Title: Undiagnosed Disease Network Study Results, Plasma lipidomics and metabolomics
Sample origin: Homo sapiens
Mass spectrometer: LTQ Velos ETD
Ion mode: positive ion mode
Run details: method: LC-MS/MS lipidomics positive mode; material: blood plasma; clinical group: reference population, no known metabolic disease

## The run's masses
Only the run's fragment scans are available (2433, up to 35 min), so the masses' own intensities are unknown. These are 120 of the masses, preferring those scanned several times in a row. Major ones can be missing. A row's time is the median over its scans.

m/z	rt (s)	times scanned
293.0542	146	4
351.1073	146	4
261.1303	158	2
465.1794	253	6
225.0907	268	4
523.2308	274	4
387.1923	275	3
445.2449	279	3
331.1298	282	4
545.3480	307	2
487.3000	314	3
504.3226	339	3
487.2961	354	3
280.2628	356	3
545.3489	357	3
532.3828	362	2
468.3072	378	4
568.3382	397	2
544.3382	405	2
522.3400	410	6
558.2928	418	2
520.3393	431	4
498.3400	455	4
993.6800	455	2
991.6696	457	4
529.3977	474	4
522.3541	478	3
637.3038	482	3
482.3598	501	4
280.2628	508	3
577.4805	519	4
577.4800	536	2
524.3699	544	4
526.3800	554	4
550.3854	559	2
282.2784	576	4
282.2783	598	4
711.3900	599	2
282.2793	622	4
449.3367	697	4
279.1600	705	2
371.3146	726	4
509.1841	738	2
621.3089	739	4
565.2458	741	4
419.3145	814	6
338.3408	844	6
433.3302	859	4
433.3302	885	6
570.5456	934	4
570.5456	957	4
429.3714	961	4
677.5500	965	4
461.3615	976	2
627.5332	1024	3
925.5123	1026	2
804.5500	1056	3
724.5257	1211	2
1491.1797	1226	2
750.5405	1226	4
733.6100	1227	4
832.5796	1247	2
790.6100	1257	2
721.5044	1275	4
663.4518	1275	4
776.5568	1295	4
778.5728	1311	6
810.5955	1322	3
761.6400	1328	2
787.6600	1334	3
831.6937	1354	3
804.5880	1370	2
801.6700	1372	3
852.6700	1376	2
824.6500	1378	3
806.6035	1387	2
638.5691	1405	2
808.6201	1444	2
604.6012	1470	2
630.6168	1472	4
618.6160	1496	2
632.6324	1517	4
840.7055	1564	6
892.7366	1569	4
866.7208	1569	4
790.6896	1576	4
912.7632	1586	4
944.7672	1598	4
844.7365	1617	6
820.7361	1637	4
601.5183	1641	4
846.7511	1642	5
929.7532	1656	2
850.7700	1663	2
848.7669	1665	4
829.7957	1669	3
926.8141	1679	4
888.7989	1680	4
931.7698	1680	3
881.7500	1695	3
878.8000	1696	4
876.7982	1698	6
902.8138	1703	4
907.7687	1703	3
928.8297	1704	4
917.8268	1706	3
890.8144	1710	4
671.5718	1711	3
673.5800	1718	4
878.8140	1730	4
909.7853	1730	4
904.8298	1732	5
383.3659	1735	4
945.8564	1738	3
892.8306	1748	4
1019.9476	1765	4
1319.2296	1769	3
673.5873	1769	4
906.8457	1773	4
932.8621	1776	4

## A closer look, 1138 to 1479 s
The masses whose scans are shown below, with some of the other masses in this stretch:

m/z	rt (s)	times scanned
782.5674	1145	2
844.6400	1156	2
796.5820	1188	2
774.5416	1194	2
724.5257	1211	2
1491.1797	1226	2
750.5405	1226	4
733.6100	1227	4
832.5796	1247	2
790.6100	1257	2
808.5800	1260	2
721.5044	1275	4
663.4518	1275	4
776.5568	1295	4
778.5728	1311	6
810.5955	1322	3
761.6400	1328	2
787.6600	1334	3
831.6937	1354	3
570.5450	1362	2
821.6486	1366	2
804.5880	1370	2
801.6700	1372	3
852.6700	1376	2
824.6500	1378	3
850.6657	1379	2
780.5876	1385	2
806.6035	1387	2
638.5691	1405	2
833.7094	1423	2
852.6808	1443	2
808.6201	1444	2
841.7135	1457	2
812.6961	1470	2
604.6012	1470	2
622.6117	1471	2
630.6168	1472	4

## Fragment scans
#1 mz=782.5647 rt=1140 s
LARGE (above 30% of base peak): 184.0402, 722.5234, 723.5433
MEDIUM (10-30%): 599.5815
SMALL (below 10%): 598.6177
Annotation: Tentative composition C42H82NNaO8P+.

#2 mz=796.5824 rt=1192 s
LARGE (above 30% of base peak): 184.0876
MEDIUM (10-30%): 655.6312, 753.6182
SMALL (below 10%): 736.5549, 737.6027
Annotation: Tentative composition C45H83NO8P+.

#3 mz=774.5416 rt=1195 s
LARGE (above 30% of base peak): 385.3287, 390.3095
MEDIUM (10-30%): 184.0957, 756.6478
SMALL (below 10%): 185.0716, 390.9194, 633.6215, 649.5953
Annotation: Ion formula C45H77NO7P+; adduct and structure open. This scan alone may not settle the call.

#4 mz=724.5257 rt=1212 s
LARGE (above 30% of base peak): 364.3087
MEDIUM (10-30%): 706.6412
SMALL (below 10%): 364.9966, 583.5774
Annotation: Tentative composition C41H75NO7P+. Confidence 0.79. Class: Glycerophospholipids. This scan alone may not settle the call.

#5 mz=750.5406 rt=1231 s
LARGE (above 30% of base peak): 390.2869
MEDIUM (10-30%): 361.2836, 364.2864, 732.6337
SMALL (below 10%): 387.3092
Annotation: Tentative composition C43H77NO7P+. This scan alone may not settle the call.

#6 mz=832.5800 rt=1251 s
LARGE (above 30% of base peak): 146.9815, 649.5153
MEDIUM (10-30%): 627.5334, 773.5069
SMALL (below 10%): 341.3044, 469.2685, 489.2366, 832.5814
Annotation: Tentatively the lipid PC 38:4 (C46H84NO8P, [M+Na]+). Confidence 0.50.
Annotated peaks:
  m/z 146.9815 C2H5NaO4P+
  m/z 341.3044 C21H41O3+
  m/z 489.2366 C25H39NaO6P+
  m/z 627.5334 C41H71O4+
  m/z 773.5069 C43H75NaO8P+ (loss of C3H9N)
  m/z 832.5814 precursor

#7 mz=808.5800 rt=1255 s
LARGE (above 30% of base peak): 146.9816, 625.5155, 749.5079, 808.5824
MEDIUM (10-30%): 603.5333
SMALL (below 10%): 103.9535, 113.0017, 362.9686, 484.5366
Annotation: Tentative composition C44H84NNaO8P+. Confidence 0.64. Class: Glycerophospholipids.
Annotated peaks:
  m/z 146.9816 C2H5NaO4P+
  m/z 749.5079 C41H75NaO8P+ (loss of C3H9N)
  m/z 808.5824 precursor

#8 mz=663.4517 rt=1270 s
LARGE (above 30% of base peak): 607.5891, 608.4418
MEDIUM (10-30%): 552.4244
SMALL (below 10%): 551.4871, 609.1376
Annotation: Ion formula C42H64O4P+; adduct and structure open. This scan alone may not settle the call. Much of the strong signal is not assigned to this ion.

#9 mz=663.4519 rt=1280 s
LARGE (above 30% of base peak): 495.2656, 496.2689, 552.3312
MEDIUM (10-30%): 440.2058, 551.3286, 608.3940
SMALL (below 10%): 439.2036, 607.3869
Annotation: [M+H]+ of C42H63O4P, probably Tris(2,4-di-tert-butylphenyl)phosphate, CC(C)(C)c1ccc(OP(=O)(Oc2ccc(C(C)(C)C)cc2C(C)(C)C)Oc2ccc(C(C)(C)C)cc2C(C)(C)C)c(C(C)(C)C)c1.

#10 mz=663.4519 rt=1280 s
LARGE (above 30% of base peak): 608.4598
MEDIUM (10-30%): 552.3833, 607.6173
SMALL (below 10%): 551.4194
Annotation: Ion formula C42H64O4P+; adduct and structure open. This scan alone may not settle the call. Much of the strong signal is not assigned to this ion.

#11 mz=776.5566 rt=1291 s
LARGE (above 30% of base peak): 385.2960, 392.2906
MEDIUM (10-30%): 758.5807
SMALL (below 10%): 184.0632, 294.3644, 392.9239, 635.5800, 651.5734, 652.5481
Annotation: Tentative composition C45H79NO7P+. Confidence 0.81. Class: Glycerophospholipids.
Annotated peaks:
  m/z 385.2960 C25H39NO2+•
  m/z 392.2906 C20H43NO4P+

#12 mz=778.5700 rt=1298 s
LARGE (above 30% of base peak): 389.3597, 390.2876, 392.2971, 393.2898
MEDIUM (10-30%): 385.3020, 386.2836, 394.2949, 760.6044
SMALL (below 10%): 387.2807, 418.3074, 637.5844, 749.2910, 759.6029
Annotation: Ion formula C45H81NO7P+; adduct and structure open. Confidence 0.93. Class: Glycerophospholipids. This scan alone may not settle the call.
Annotated peaks:
  m/z 386.2836 C28H36N+
  m/z 418.3074 C22H45NO4P+

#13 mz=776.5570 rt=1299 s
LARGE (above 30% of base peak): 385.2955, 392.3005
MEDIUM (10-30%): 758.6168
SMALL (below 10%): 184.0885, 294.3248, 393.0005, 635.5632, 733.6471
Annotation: Tentative composition C45H79NO7P+.

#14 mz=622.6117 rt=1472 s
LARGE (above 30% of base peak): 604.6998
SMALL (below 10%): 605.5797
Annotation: Tentative composition C40H80NO3+. Much of the strong signal is not assigned to this ion.

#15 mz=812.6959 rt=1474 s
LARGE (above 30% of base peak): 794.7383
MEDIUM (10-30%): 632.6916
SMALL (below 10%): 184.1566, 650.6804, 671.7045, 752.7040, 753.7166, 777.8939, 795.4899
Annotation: Tentative composition C48H94NO8+. This scan alone may not settle the call. Much of the strong signal is not assigned to this ion.

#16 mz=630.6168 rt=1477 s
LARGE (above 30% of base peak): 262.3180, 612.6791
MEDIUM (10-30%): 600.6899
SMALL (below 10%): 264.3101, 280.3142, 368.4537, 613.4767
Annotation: Ion formula C42H80NO2+; adduct and structure open. This scan alone may not settle the call. Much of the strong signal is not assigned to this ion.

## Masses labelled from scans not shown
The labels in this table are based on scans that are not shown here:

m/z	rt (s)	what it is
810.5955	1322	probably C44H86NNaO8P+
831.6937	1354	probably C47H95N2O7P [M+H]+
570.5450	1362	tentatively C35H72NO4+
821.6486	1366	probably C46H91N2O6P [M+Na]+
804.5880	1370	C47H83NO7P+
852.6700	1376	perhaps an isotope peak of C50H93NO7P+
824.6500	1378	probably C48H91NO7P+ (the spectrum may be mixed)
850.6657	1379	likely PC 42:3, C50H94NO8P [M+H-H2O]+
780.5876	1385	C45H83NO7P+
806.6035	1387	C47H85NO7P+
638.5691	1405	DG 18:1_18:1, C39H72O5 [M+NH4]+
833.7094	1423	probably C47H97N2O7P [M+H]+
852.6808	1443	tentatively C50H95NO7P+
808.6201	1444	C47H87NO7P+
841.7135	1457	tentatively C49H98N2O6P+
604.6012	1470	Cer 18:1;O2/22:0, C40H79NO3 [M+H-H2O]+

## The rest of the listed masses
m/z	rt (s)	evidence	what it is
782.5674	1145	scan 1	tentatively C42H82NNaO8P+
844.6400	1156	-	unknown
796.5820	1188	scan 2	tentatively C45H83NO8P+
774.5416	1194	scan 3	probably C45H77NO7P+
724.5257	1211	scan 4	tentatively C41H75NO7P+
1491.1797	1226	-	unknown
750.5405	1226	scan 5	tentatively C43H77NO7P+
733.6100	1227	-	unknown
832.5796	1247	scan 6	tentatively PC 38:4, C46H84NO8P [M+Na]+
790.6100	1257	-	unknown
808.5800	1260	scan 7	tentatively C44H84NNaO8P+
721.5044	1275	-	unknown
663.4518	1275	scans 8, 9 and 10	likely Tris(2,4-di-tert-butylphenyl)phosphate, C42H63O4P [M+H]+, usually a lab contaminant
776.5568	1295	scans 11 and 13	tentatively C45H79NO7P+
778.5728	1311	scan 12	probably C45H81NO7P+
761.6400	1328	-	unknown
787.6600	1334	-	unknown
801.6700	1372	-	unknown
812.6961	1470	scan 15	tentatively C48H94NO8+ (the spectrum may be mixed)
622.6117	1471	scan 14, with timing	probably [M+H]+ of the molecule that gives 604.6012 (Cer 18:1;O2/22:0)
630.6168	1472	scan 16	probably C42H80NO2+ (the spectrum may be mixed)

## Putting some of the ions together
- At 1470 s, 2 masses probably come from one molecule, Cer 18:1;O2/22:0 (C40H79NO3): 604.6012 [M+H-H2O]+ and 622.6117 [M+H]+.